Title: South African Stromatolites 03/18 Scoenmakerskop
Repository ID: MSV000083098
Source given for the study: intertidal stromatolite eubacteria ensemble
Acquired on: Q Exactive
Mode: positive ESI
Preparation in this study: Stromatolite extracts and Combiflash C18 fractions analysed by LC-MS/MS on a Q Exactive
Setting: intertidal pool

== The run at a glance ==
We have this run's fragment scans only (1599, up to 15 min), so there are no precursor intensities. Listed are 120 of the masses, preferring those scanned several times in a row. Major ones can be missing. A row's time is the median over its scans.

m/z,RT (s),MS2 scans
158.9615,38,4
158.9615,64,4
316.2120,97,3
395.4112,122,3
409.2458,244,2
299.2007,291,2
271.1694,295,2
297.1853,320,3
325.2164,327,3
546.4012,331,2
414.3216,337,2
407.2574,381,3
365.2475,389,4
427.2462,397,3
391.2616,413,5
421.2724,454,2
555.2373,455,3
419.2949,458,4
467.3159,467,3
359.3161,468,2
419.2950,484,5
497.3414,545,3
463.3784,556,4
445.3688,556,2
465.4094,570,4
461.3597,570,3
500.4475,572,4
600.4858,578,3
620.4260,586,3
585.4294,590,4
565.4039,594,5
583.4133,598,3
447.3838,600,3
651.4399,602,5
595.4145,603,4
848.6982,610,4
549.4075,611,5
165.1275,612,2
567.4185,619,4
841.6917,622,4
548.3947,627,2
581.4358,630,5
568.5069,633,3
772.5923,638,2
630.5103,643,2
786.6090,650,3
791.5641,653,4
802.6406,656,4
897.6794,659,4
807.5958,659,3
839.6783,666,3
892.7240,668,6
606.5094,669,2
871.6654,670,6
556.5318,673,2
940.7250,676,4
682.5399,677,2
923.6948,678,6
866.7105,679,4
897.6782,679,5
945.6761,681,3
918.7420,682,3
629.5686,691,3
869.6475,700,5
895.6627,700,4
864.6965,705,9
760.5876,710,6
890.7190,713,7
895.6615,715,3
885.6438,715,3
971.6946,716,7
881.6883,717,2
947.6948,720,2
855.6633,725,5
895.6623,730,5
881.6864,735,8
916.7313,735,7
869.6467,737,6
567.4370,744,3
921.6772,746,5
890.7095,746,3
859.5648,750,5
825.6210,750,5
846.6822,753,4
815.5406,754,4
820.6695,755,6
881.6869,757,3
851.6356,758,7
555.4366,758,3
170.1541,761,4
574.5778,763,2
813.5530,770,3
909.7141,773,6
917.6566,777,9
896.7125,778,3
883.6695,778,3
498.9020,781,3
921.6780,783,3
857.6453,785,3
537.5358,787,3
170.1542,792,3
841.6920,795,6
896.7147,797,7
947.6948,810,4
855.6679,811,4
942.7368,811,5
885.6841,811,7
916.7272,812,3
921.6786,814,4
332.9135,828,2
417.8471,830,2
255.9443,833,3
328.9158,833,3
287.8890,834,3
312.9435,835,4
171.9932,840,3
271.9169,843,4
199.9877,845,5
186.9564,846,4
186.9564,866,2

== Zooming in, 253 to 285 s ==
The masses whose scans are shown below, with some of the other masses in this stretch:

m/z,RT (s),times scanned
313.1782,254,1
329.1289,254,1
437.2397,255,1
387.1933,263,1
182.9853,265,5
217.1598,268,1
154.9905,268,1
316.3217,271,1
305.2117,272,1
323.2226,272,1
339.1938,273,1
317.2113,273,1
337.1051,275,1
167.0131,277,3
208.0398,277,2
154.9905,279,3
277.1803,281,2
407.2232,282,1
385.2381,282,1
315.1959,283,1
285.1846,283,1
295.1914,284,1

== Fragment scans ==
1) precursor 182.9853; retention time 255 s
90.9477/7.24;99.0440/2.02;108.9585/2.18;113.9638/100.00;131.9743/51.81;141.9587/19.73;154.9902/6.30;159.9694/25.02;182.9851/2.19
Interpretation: Likely inorganic or metal-containing ion. Confidence 0.80.

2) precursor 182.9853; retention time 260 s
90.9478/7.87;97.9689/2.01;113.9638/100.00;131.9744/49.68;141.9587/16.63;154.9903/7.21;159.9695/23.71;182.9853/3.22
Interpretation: Likely inorganic or metal-containing ion. Confidence 0.80.

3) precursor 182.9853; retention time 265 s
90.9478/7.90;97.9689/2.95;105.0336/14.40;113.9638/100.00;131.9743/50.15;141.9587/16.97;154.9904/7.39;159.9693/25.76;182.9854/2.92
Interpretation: Likely inorganic or metal-containing ion. Confidence 0.80.

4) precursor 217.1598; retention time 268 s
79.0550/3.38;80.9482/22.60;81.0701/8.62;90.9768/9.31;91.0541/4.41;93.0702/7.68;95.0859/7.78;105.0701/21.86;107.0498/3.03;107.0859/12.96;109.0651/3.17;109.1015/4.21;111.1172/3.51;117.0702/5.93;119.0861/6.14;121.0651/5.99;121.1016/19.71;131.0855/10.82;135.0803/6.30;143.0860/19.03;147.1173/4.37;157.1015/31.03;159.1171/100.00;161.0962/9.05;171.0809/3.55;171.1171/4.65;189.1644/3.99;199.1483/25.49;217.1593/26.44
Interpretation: Ion formula C15H21O+; adduct and structure open. Confidence 1.00.
Peaks:
81.0701 C6H9+
91.0541 C7H7+
93.0702 C7H9+
95.0859 C7H11+
105.0701 C8H9+
107.0859 C8H11+
109.1015 C8H13+
117.0702 C9H9+
119.0861 C9H11+
121.0651 C8H9O+
131.0855 C10H11+
135.0803 C9H11O+
143.0860 C11H11+
147.1173 C11H15+
157.1015 C12H13+
159.1171 C12H15+
161.0962 C11H13O+
171.1171 C13H15+
199.1483 C15H19+
217.1593 C15H21O+ (precursor)

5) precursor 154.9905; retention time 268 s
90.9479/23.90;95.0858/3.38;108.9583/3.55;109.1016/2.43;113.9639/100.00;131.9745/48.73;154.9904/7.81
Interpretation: Likely inorganic or metal-containing ion. Confidence 0.80.

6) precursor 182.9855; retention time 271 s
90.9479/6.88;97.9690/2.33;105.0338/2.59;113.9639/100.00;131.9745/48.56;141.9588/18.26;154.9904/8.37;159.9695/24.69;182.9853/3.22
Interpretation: Likely inorganic or metal-containing ion. Confidence 0.80.

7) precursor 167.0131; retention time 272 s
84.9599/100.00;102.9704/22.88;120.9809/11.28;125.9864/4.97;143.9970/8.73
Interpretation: Likely inorganic or metal-containing ion. Confidence 0.80.

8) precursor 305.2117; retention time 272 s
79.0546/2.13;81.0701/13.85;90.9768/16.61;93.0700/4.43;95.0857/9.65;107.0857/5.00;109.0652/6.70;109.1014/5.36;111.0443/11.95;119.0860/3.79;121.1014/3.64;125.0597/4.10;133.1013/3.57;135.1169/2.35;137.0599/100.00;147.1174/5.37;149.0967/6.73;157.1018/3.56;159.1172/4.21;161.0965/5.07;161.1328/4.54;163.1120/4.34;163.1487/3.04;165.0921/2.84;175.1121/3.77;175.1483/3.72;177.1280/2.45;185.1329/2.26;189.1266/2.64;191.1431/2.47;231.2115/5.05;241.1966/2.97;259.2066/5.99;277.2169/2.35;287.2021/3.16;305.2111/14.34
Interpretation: Ion formula C19H29O3+; adduct and structure open. Confidence 0.98.
Peaks:
81.0701 C6H9+
93.0700 C7H9+
95.0857 C7H11+
107.0857 C8H11+
109.0652 C7H9O+
109.1014 C8H13+
111.0443 C6H7O2+
125.0597 C7H9O2+
137.0599 C8H9O2+
147.1174 C11H15+
149.0967 C10H13O+
159.1172 C12H15+
161.0965 C11H13O+
161.1328 C12H17+
163.1120 C11H15O+
231.2115 C17H27+
259.2066 C18H27O+
305.2111 C19H29O3+ (precursor)

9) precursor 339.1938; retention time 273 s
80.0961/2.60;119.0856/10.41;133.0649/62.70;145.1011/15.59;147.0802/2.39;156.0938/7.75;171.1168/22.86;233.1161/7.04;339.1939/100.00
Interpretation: C20H28NaO3+; most likely C20H28O3 as [M+Na]+. No structure assigned. Confidence 0.70. Class: Prenol lipids. Another ion of the same compound would help confirm this.
Peaks:
119.0856 C9H11+
133.0649 C9H9O+
145.1011 C11H13+
156.0938 C12H12+•
171.1168 C13H15+
339.1939 C20H28NaO3+ (precursor)

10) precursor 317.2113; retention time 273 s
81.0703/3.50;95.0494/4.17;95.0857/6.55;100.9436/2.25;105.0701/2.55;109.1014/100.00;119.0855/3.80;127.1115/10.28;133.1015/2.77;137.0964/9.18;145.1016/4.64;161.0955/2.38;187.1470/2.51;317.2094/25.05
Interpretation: Comes out with scan 9, and together they fit one molecule, C20H28O3, as [M+Na]+ there and [M+H]+ here. The ion is then C20H29O3+.
Peaks:
95.0494 C6H7O+
95.0857 C7H11+
109.1014 C8H13+
127.1115 C8H15O+
137.0964 C9H13O+
145.1016 C11H13+
317.2094 C20H29O3+ (precursor)

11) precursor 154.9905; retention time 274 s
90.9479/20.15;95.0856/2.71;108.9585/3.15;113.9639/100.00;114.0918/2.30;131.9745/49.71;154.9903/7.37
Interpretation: Probably not a sample metabolite as such: iron adduct ion, FeC4H7N2O+. Confidence 0.92.

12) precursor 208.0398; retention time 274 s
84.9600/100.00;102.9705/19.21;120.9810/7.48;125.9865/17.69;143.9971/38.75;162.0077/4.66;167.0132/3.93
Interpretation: Probably not a sample metabolite as such: calcium adduct ion, CaC7H10N3O2+. Confidence 0.80.

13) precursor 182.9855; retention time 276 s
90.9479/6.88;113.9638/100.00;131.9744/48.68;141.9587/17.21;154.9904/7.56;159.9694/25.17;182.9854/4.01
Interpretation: Likely inorganic or metal-containing ion. Confidence 0.80.

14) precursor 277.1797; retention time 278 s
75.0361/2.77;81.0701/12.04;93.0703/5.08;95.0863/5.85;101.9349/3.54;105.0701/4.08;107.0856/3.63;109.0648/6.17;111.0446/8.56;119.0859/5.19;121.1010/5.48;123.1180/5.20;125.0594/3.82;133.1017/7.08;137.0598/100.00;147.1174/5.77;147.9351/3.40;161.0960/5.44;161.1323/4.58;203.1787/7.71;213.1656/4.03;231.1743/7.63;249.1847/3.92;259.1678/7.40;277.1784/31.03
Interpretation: Ion formula C17H25O3+; adduct and structure open. Confidence 1.00.
Peaks:
81.0701 C6H9+
93.0703 C7H9+
95.0863 C7H11+
105.0701 C8H9+
109.0648 C7H9O+
111.0446 C6H7O2+
119.0859 C9H11+
133.1017 C10H13+
137.0598 C8H9O2+
147.1174 C11H15+
161.0960 C11H13O+
161.1323 C12H17+
203.1787 C15H23+
231.1743 C16H23O+
277.1784 C17H25O3+ (precursor)

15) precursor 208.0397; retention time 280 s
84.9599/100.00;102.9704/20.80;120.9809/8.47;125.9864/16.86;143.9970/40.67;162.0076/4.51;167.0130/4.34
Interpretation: Probably not a sample metabolite as such: calcium adduct ion, CaC7H10N3O2+. Confidence 0.80.

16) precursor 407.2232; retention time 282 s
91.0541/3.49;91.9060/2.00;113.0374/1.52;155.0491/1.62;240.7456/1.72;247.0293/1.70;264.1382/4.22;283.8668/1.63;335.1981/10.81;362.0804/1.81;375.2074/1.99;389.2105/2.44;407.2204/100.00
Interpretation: Fragments with one fitting formula: 91.0541 C7H7+.

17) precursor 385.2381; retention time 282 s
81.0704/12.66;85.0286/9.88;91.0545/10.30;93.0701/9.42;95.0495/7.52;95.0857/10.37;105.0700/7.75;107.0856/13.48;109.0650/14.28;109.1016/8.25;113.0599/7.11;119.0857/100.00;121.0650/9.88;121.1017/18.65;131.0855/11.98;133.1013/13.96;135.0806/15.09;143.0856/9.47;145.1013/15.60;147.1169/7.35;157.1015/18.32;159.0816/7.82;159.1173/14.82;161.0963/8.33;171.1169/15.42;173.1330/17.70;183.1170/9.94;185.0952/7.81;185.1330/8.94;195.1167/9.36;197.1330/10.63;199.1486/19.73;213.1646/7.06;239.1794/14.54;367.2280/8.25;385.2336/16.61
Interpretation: Ion formula C24H33O4+; adduct and structure open. Confidence 0.99.
Peaks:
81.0704 C6H9+
85.0286 C4H5O2+
91.0545 C7H7+
93.0701 C7H9+
95.0495 C6H7O+
95.0857 C7H11+
105.0700 C8H9+
107.0856 C8H11+
109.0650 C7H9O+
109.1016 C8H13+
113.0599 C6H9O2+
119.0857 C9H11+
121.0650 C8H9O+
131.0855 C10H11+
133.1013 C10H13+
135.0806 C9H11O+
143.0856 C11H11+
145.1013 C11H13+
147.1169 C11H15+
157.1015 C12H13+
159.0816 C11H11O+
159.1173 C12H15+
161.0963 C11H13O+
171.1169 C13H15+
173.1330 C13H17+
183.1170 C14H15+
185.1330 C14H17+
195.1167 C15H15+
197.1330 C15H17+
199.1486 C15H19+
213.1646 C16H21+
239.1794 C18H23+
367.2280 C24H31O3+
385.2336 C24H33O4+ (precursor)

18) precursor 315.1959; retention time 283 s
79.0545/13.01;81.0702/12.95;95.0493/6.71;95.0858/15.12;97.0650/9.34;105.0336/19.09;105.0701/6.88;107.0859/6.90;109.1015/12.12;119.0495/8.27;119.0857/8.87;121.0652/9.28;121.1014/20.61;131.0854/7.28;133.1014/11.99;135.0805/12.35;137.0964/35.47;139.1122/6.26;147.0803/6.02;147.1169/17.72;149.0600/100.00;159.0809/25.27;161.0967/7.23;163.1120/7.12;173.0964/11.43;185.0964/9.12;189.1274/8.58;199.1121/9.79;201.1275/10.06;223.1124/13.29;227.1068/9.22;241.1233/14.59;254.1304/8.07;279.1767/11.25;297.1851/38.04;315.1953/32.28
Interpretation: [M+H]+ of C20H26O3; best candidate, uncertain: 4-Oxoretinoic acid, CC(C=CC1=C(C)C(=O)CCC1(C)C)=CC=CC(C)=CC(=O)O. Confidence 0.55. Class: Prenol lipids.
Structure candidates for C20H26O3 [M+H]+, most likely first:
4-Oxoretinoic acid, CC(C=CC1=C(C)C(=O)CCC1(C)C)=CC=CC(C)=CC(=O)O 0.55
DACP analog of retinoic acid, CC(=O)C1=C(C=CC(C)=CC=CC(C)=CC(=O)O)C(C)(C)CC1 0.03
none of these 0.42
Peaks:
79.0545 C6H7+
81.0702 C6H9+
95.0493 C6H7O+
95.0858 C7H11+
97.0650 C6H9O+
105.0336 C7H5O+
105.0701 C8H9+
107.0859 C8H11+
109.1015 C8H13+
119.0495 C8H7O+
119.0857 C9H11+
121.0652 C8H9O+
131.0854 C10H11+
133.1014 C10H13+
135.0805 C9H11O+
137.0964 C9H13O+
139.1122 C9H15O+
147.0803 C10H11O+
147.1169 C11H15+
149.0600 C9H9O2+
159.0809 C11H11O+
161.0967 C11H13O+
163.1120 C11H15O+
173.0964 C12H13O+
185.0964 C13H13O+
189.1274 C13H17O+
199.1121 C14H15O+
201.1275 C14H17O+
227.1068 C15H15O2+
241.1233 C16H17O2+
297.1851 C20H25O2+
315.1953 C20H27O3+ (precursor)

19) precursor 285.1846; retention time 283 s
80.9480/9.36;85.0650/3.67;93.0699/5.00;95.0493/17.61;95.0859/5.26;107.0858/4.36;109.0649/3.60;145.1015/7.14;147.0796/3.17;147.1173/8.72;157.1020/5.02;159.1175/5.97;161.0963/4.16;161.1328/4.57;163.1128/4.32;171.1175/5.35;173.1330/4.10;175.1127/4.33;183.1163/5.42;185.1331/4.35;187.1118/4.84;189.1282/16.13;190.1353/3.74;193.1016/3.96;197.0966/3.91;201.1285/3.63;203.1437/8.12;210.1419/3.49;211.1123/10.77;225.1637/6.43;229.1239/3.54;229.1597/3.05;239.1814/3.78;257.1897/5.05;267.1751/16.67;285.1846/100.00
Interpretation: Ion formula C19H25O2+; adduct and structure open. Confidence 0.99.
Peaks:
85.0650 C5H9O+
93.0699 C7H9+
95.0493 C6H7O+
95.0859 C7H11+
107.0858 C8H11+
109.0649 C7H9O+
145.1015 C11H13+
147.0796 C10H11O+
147.1173 C11H15+
157.1020 C12H13+
159.1175 C12H15+
161.0963 C11H13O+
161.1328 C12H17+
163.1128 C11H15O+
171.1175 C13H15+
173.1330 C13H17+
175.1127 C12H15O+
183.1163 C14H15+
185.1331 C14H17+
187.1118 C13H15O+
189.1282 C13H17O+
190.1353 C13H18O+•
197.0966 C14H13O+
201.1285 C14H17O+
203.1437 C14H19O+
211.1123 C15H15O+
225.1637 C17H21+
229.1597 C16H21O+
257.1897 C18H25O+
267.1751 C19H23O+
285.1846 C19H25O2+ (precursor)

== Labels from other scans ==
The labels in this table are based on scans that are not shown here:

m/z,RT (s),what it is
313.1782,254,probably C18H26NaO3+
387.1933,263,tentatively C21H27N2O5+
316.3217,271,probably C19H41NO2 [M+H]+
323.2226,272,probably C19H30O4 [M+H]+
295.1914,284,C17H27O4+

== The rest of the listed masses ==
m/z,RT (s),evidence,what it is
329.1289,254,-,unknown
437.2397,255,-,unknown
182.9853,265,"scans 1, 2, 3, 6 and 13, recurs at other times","probably an inorganic or metal-containing ion (perhaps background, or a peak's tail)"
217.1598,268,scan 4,C15H21O+
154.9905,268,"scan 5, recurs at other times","probably an inorganic or metal-containing ion (perhaps background, or a peak's tail)"
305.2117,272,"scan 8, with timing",probably [M+H-H2O]+ of the molecule that gives 323.2226 (C19H30O4)
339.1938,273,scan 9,probably C20H28O3 [M+Na]+
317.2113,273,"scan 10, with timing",probably [M+H]+ of the molecule that gives 339.1938 (C20H28O3)
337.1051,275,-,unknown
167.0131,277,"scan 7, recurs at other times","probably an inorganic or metal-containing ion (perhaps background, or a peak's tail)"
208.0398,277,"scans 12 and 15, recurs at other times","probably a calcium adduct ion (perhaps background, or a peak's tail)"
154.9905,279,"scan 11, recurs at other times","probably an iron adduct ion (perhaps background, or a peak's tail)"
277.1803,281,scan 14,C17H25O3+
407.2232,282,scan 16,unknown
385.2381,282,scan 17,C24H33O4+
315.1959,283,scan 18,"tentatively 4-Oxoretinoic acid, C20H26O3 [M+H]+"
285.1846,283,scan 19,C19H25O2+

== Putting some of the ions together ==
- At 272 s, 2 masses probably come from one molecule, C19H30O4: 323.2226 [M+H]+ and 305.2117 [M+H-H2O]+.
- At 273 s, 2 masses probably come from one molecule, C20H28O3: 339.1938 [M+Na]+ and 317.2113 [M+H]+.